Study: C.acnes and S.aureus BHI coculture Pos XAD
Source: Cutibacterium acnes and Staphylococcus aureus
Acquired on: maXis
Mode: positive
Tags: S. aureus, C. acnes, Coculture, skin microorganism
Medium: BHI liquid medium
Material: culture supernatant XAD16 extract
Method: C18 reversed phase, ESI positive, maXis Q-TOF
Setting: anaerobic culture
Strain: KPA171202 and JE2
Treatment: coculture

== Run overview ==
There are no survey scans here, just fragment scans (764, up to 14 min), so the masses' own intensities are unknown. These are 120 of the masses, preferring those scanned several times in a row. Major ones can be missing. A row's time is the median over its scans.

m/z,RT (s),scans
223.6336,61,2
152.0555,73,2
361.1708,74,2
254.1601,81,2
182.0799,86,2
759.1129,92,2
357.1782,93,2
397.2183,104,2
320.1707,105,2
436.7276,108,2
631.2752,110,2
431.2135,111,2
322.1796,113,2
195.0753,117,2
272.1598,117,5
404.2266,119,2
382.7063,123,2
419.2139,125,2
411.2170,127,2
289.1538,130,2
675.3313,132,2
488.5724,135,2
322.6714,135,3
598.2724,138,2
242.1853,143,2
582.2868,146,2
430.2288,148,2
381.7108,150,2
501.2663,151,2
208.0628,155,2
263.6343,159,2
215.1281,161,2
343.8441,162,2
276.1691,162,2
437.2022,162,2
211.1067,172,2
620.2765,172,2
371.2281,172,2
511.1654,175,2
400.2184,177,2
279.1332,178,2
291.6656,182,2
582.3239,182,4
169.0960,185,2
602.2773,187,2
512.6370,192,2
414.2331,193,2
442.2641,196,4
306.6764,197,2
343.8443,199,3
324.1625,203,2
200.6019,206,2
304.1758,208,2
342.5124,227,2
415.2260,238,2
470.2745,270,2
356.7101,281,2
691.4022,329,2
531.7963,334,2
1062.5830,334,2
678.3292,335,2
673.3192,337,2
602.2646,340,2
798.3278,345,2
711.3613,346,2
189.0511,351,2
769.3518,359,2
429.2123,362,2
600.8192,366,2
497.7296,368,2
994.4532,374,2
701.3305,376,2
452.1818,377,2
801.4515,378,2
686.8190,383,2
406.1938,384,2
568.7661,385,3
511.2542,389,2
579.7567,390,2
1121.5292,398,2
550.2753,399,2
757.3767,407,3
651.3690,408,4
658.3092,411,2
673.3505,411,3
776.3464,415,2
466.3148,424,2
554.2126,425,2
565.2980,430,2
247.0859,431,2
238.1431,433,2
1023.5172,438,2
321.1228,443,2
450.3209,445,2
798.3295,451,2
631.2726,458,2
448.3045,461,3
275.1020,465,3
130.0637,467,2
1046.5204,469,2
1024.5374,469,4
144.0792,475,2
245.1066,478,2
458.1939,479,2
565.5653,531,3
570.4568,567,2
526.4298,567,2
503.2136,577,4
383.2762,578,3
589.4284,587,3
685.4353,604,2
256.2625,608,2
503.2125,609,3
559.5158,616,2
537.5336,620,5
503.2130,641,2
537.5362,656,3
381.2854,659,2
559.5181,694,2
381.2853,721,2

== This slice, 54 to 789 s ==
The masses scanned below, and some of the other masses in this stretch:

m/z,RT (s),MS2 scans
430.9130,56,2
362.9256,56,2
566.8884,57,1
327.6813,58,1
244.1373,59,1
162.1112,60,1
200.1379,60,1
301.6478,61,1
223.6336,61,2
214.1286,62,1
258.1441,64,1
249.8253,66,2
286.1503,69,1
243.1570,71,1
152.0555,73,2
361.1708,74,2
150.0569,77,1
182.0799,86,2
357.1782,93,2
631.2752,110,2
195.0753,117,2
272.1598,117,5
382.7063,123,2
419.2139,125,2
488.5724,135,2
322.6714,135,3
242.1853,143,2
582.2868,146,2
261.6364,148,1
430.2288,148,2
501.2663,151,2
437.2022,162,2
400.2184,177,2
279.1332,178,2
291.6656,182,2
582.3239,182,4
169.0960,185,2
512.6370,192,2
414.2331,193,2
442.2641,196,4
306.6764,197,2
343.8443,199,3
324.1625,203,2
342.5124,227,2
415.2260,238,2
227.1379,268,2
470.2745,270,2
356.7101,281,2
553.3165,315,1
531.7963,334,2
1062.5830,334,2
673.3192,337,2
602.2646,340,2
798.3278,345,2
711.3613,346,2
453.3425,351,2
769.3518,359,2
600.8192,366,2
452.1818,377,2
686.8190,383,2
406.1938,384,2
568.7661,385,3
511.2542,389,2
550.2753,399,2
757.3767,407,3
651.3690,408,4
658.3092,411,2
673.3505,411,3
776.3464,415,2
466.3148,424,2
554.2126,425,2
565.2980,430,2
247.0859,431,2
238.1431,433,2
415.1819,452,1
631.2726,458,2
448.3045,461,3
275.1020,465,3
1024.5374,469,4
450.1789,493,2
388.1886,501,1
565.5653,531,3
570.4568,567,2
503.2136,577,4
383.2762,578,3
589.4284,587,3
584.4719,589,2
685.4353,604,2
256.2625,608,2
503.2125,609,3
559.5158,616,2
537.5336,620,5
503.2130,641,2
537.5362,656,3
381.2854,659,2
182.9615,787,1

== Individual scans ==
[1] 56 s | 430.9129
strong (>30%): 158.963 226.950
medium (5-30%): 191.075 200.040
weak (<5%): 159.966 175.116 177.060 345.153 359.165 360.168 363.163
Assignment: Reads as salt cluster ion.

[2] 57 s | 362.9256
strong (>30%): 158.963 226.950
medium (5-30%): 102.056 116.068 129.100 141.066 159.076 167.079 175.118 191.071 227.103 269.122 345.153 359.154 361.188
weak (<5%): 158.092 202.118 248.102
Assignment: Reads as salt cluster ion. A better scan would help confirm this.

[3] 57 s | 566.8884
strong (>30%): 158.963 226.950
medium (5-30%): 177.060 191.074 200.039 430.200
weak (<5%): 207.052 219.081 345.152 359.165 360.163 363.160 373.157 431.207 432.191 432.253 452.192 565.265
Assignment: Reads as salt cluster ion. A better scan would help confirm this.

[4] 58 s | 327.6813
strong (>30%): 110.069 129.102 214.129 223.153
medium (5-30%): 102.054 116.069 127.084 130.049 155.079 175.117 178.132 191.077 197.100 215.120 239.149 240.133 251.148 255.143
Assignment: By mass alone: 116.069 C5H10NO2+, 102.054 C4H8NO2+.

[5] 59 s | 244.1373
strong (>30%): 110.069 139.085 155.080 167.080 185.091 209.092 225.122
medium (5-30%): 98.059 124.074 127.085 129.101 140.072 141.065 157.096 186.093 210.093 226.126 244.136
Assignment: By mass alone: 141.065 C6H9N2O2+.

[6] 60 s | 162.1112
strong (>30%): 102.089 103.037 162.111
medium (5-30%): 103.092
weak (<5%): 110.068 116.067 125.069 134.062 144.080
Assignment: Best ion formula, uncertain: C7H16NO3+. A better scan would help confirm this. Much of the strong signal is not assigned to this ion.

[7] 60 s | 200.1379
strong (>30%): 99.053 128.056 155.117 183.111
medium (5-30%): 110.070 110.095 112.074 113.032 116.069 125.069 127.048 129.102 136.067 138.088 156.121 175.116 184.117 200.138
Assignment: Best ion formula, uncertain: C9H18N3O2+. This spectrum alone may not be enough to confirm it.

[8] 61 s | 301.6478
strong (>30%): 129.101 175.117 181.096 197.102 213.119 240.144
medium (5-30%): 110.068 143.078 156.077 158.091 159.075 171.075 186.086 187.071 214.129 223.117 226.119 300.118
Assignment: Unassigned.

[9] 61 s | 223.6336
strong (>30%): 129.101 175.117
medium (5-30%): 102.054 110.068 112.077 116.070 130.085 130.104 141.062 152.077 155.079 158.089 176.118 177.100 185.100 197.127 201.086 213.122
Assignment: Unknown.

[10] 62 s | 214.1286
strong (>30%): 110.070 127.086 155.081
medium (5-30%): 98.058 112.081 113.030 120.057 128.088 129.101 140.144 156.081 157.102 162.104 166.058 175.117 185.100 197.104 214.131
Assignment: Best ion formula, uncertain: C8H16N5O2+. This spectrum alone may not be enough to confirm it.
Candidates for C8H15N5O2 [M+H]+, with the chance of each:
- 2-[3-[(2S)-3,6-dioxopiperazin-2-yl]propyl]guanidine, NC(N)=NCCCC1NC(=O)CNC1=O 34%
- other 66%
Annotated peaks:
- 110.070 C5H8N3+
- 127.086 C6H11N2O+ loss of C2H5N3O
- 129.101 C6H13N2O+ loss of C2H3N3O
- 155.081 C7H11N2O2+ loss of CH5N3
- 175.117 C6H15N4O2+ loss of C2HN
- 214.131 C8H16N5O2+ (precursor)

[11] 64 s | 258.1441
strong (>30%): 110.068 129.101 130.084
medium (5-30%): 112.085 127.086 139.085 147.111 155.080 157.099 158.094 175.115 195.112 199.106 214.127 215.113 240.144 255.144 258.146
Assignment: Ion C11H20N3O4+, likely [M+H]+ of C11H19N3O4; structure open.
Annotated peaks:
- 112.085 C5H10N3+
- 127.086 C6H11N2O+
- 129.101 C6H13N2O+
- 139.085 C7H11N2O+
- 147.111 C6H15N2O2+
- 155.080 C7H11N2O2+
- 195.112 C10H15N2O2+ loss of CH5NO2
- 199.106 C9H15N2O3+ loss of C2H5NO

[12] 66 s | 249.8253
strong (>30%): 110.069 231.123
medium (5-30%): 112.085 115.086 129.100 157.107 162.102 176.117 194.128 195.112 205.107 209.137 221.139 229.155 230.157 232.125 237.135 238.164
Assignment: No confident match or formula.

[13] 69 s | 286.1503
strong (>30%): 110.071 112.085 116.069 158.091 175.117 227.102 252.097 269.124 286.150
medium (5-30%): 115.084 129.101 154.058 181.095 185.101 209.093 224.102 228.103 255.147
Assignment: Ion C11H20N5O4+, likely [M+H]+ of C11H19N5O4; structure open.
Candidates for C11H19N5O4 [M+H]+, with the chance of each:
- NC(N)=NCCCC(NC(=O)C1CCC(=O)N1)C(=O)O 20%
- other 80%
Annotated peaks:
- 110.071 C5H8N3+
- 112.085 C5H10N3+
- 116.069 C5H10NO2+
- 129.101 C6H13N2O+
- 158.091 C6H12N3O2+
- 175.117 C6H15N4O2+
- 181.095 C9H13N2O2+
- 185.101 C7H13N4O2+
- 224.102 C10H14N3O3+ loss of CH6N2O
- 227.102 C10H15N2O4+ loss of CH5N3
- 269.124 C11H17N4O4+ loss of NH3
- 286.150 C11H20N5O4+ (precursor)

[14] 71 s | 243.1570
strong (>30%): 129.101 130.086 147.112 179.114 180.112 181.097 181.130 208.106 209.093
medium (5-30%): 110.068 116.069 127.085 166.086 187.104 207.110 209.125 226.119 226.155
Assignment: Unassigned.

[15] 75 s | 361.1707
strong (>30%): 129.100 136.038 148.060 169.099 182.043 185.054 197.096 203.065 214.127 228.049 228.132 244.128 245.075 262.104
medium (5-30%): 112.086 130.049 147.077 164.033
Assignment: Best ion formula, uncertain: C14H25N4O7+.
Annotated peaks:
- 112.086 C5H10N3+
- 130.049 C5H8NO3+
- 136.038 C7H6NO2+
- 148.060 C5H10NO4+
- 164.033 C8H6NO3+
- 182.043 C8H8NO4+
- 185.054 C7H9N2O4+
- 203.065 C7H11N2O5+
- 228.049 C9H10NO6+
- 228.132 C10H18N3O3+
- 244.128 C10H18N3O4+
- 245.075 C9H13N2O6+

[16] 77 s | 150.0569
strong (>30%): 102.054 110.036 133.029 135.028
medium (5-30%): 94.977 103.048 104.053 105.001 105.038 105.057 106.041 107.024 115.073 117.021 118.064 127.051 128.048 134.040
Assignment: Precursor loses NH3 to 133.029, CH4S to 102.054. By mass alone: 102.054 C4H8NO2+.

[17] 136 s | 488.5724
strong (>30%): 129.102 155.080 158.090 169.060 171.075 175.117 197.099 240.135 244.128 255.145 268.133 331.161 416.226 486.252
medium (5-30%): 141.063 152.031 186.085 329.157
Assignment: By mass alone: 171.075 C7H11N2O3+.

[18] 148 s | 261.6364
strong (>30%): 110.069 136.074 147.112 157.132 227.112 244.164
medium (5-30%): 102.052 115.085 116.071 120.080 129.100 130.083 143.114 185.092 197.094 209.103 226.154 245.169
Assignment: No annotation.

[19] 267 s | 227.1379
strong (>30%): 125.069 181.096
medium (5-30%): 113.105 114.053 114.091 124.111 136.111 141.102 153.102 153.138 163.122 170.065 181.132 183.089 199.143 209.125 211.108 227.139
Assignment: The ion is C11H19N2O3+.
Annotated peaks:
- 114.091 C6H12NO+
- 124.111 C8H14N+
- 125.069 C6H9N2O+
- 136.111 C9H14N+ loss of C2H5NO3
- 141.102 C7H13N2O+ loss of C4H6O2
- 153.102 C8H13N2O+ loss of C3H6O2
- 153.138 C9H17N2+ loss of C2H2O3
- 163.122 C10H15N2+ loss of CH2O2 + H2O
- 181.096 C9H13N2O2+ loss of C2H6O
- 181.132 C10H17N2O+ loss of CH2O2
- 199.143 C10H19N2O2+ loss of CO
- 227.139 C11H19N2O3+ (precursor)

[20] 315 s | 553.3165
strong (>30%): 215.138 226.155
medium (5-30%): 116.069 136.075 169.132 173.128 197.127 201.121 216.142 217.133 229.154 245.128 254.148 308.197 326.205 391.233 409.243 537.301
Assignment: By mass alone: 116.069 C5H10NO2+.

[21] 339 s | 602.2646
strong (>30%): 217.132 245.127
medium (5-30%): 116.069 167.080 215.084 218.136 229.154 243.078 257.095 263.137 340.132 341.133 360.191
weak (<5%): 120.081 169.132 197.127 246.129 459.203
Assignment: Ion C29H40N5O7S+, likely [M+H]+ of C29H39N5O7S; structure open.
Candidates for C29H39N5O7S [M+H]+, with the chance of each:
- CSCCC(NC(=O)C1CCC(=O)N1)C(=O)N1CCCC1C(=O)NC(Cc1ccccc1)C(=O)N1CCCC1C(=O)O (in silico) 22%
- other 78%
Annotated peaks:
- 120.081 C8H10N+
- 167.080 C8H11N2O2+
- 169.132 C9H17N2O+
- 217.132 C13H17N2O+
- 229.154 C11H21N2O3+
- 245.127 C14H17N2O2+
- 263.137 C14H19N2O3+

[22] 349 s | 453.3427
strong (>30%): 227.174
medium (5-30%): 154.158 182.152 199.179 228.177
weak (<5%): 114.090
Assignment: The ion is C24H45N4O4+.
Annotated peaks:
- 154.158 C10H20N+
- 182.152 C11H20NO+
- 199.179 C11H23N2O+
- 227.174 C12H23N2O2+

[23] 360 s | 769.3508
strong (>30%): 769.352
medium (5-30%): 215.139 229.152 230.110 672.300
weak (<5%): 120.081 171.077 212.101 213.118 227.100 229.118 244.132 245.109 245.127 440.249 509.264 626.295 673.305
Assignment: Ion C39H50N6NaO9+, likely [M+Na]+ of C39H50N6O9; structure open. Another ion of the same compound would help confirm this.
Annotated peaks:
- 120.081 C8H10N+
- 171.077 C10H12NaO+
- 212.101 C9H14N3O3+
- 213.118 C5H17N4O5+
- 229.152 C9H22N2NaO3+
- 230.110 C7H17N3NaO4+
- 244.132 C15H18NO2+
- 769.352 C39H50N6NaO9+ (precursor)

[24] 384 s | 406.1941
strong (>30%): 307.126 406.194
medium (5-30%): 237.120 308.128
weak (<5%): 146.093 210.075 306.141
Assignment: Ion C18H29N3NaO6+, likely [M+Na]+ of C18H29N3O6; structure open.
Annotated peaks:
- 210.075 C10H12NO4+
- 406.194 C18H29N3NaO6+ (precursor)

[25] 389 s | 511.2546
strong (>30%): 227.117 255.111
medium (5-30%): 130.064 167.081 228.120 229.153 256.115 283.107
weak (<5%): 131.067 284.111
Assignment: Ion C27H35N4O6+, likely [M+H]+ of C27H34N4O6; structure open.
Annotated peaks:
- 130.064 C9H8N+
- 167.081 C8H11N2O2+
- 227.117 C14H15N2O+
- 229.153 C11H21N2O3+
- 255.111 C15H15N2O2+
- 283.107 C16H15N2O3+

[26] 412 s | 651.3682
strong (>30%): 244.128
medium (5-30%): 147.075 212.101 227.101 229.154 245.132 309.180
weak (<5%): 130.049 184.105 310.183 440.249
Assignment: The ion is C31H51N6O9+.
Annotated peaks:
- 147.075 C5H11N2O3+
- 212.101 C9H14N3O3+
- 229.154 C11H21N2O3+
- 244.128 C10H18N3O4+

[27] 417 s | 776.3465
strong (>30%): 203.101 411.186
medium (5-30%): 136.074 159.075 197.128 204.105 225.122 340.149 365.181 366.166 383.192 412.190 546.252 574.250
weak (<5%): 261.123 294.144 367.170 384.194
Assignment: Ion C35H50N7O13+, likely [M+H]+ of C35H49N7O13; structure open.
Candidates for C35H49N7O13 [M+H]+, with the chance of each:
- CC(C)CC(NC(=O)C1CCC(=O)N1)C(=O)NC(CC(=O)O)C(=O)NC(C)C(=O)NC(Cc1ccc(O)cc1)C(=O)N1CCCC1C(=O)NC(CO)C(=O)O (in silico) 10%
- other 90%
Annotated peaks:
- 136.074 C8H10NO+
- 159.075 C6H11N2O3+
- 197.128 C10H17N2O2+
- 225.122 C11H17N2O3+

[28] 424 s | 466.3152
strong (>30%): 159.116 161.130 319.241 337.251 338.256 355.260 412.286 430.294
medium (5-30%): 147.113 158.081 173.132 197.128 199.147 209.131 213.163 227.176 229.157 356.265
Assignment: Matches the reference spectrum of glycohyocholic acid. Formula C26H43NO6, ion [M+H]+, structure CC(CCC(=O)NCC(=O)O)C1CCC2C3C(O)C(O)C4CC(O)CCC4(C)C3CCC12C.
Annotated peaks:
- 158.081 C7H12NO3+ (*C(C)CCC(=O)NCC(=O)O)
- 159.116 C12H15+
- 173.132 C13H17+
- 199.147 C15H19+
- 209.131 C16H17+
- 213.163 C16H21+
- 229.157 C16H21O+
- 319.241 C24H31+
- 337.251 C24H33O+
- 355.260 C24H35O2+
- 430.294 C26H40NO4+ loss of 2 H2O

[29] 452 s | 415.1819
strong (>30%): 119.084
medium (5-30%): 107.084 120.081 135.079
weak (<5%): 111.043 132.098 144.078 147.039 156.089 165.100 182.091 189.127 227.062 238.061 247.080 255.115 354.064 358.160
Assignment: By mass alone: 120.081 C8H10N+, 119.084 C9H11+, 107.084 C8H11+.

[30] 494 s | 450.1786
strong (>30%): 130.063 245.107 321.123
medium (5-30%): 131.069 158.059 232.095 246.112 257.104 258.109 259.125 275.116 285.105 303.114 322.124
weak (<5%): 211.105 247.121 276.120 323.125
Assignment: Unassigned.

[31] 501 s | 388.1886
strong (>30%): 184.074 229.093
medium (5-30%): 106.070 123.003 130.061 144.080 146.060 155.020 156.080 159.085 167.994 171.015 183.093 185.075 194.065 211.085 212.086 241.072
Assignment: By mass alone: 156.080 C11H10N+, 144.080 C10H10N+.

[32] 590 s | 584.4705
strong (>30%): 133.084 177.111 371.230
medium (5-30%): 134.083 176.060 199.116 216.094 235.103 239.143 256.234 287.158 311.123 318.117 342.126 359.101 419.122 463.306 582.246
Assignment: Tentatively CCCCCCCCCCCCCCOCCOCCOCCOCCOCCOCCOCCOCCO or a related isomer (C30H62O9, [M+NH4]+).

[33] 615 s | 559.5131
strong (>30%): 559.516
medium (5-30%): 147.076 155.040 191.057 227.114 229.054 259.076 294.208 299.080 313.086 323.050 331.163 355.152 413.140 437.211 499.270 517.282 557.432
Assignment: Best ion formula, uncertain: C34H68N2NaO2+. Another ion of the same compound would help confirm this.

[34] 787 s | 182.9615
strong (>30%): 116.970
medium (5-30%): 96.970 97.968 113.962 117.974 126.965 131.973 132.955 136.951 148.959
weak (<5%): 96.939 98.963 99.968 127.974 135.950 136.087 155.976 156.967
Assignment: Reads as inorganic or metal-containing ion.

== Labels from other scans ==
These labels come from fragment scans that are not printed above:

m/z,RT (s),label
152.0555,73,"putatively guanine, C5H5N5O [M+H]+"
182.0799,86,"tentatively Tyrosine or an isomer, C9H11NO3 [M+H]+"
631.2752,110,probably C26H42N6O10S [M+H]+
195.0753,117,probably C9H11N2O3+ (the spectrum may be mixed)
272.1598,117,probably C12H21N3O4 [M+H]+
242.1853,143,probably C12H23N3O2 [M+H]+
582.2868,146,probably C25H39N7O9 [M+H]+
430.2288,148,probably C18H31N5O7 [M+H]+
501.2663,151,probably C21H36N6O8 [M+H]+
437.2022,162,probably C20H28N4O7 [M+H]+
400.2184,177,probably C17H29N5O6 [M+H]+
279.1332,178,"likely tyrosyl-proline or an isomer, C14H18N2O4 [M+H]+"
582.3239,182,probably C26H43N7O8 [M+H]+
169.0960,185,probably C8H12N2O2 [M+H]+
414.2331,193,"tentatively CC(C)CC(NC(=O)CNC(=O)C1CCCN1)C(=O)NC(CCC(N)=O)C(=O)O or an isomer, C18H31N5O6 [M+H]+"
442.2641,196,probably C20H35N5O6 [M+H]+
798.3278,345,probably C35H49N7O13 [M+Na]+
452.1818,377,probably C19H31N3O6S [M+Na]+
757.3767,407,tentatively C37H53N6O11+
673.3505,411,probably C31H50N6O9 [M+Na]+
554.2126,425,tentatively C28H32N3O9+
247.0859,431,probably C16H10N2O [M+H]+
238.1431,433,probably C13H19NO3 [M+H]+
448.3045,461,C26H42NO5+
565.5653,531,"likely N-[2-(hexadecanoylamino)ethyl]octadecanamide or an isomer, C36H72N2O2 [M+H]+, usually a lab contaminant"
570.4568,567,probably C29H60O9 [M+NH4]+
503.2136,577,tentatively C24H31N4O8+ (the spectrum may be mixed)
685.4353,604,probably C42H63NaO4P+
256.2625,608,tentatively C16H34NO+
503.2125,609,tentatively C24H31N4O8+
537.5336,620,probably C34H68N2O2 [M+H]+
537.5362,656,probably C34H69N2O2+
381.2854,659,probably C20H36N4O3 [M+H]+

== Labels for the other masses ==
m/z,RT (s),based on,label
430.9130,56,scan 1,probably a salt cluster ion
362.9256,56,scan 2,probably a salt cluster ion
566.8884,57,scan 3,probably a salt cluster ion
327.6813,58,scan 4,unknown
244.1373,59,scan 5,unknown
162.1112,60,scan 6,tentatively C7H16NO3+ (the spectrum may be mixed)
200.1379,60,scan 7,tentatively C9H18N3O2+
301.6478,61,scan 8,unknown
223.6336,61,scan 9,unknown
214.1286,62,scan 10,tentatively C8H16N5O2+
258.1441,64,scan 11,probably C11H19N3O4 [M+H]+
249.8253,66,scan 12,unknown
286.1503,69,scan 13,probably C11H19N5O4 [M+H]+
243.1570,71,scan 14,unknown
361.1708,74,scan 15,tentatively C14H25N4O7+
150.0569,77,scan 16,unknown
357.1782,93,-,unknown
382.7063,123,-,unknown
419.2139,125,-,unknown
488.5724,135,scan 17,unknown
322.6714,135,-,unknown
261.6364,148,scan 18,unknown
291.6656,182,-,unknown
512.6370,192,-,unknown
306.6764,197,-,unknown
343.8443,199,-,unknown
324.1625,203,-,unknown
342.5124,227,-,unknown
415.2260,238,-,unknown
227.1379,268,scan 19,C11H19N2O3+
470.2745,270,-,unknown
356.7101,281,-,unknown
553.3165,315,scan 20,unknown
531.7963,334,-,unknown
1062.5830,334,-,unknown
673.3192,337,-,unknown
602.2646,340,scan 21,probably C29H39N5O7S [M+H]+
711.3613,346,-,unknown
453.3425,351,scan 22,C24H45N4O4+
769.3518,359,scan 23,probably C39H50N6O9 [M+Na]+
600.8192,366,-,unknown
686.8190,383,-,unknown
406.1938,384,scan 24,probably C18H29N3O6 [M+Na]+
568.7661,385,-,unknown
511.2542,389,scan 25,probably C27H34N4O6 [M+H]+
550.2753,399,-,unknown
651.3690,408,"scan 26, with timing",probably [M+H]+ of the molecule that gives 673.3505 (C31H50N6O9)
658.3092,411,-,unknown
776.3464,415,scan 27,probably C35H49N7O13 [M+H]+
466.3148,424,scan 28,"putatively glycohyocholic acid, C26H43NO6 [M+H]+"
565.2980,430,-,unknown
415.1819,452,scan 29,unknown
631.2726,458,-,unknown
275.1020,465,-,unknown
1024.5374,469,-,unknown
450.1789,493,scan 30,unknown
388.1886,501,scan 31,unknown
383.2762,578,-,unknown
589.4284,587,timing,"probably [M+Na]+ of the molecule that gives 584.4719 (tentatively CCCCCCCCCCCCCCOCCOCCOCCOCCOCCOCCOCCOCCO or an isomer), usually a lab contaminant"
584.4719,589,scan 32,"tentatively CCCCCCCCCCCCCCOCCOCCOCCOCCOCCOCCOCCOCCO or an isomer, C30H62O9 [M+NH4]+, usually a lab contaminant"
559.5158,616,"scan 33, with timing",probably [M+Na]+ of the molecule that gives 537.5336 (C34H68N2O2)
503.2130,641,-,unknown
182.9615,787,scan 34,probably an inorganic or metal-containing ion

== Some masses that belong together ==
- At 411 s, 2 masses probably come from one molecule, C31H50N6O9: 673.3505 [M+Na]+ and 651.3690 [M+H]+.
- At 589 s, 2 masses probably come from one molecule, tentatively CCCCCCCCCCCCCCOCCOCCOCCOCCOCCOCCOCCOCCO or an isomer (C30H62O9), usually a lab contaminant: 584.4719 [M+NH4]+ and 589.4284 [M+Na]+.
- At 620 s, 2 masses probably come from one molecule, C34H68N2O2: 537.5336 [M+H]+ and 559.5158 [M+Na]+.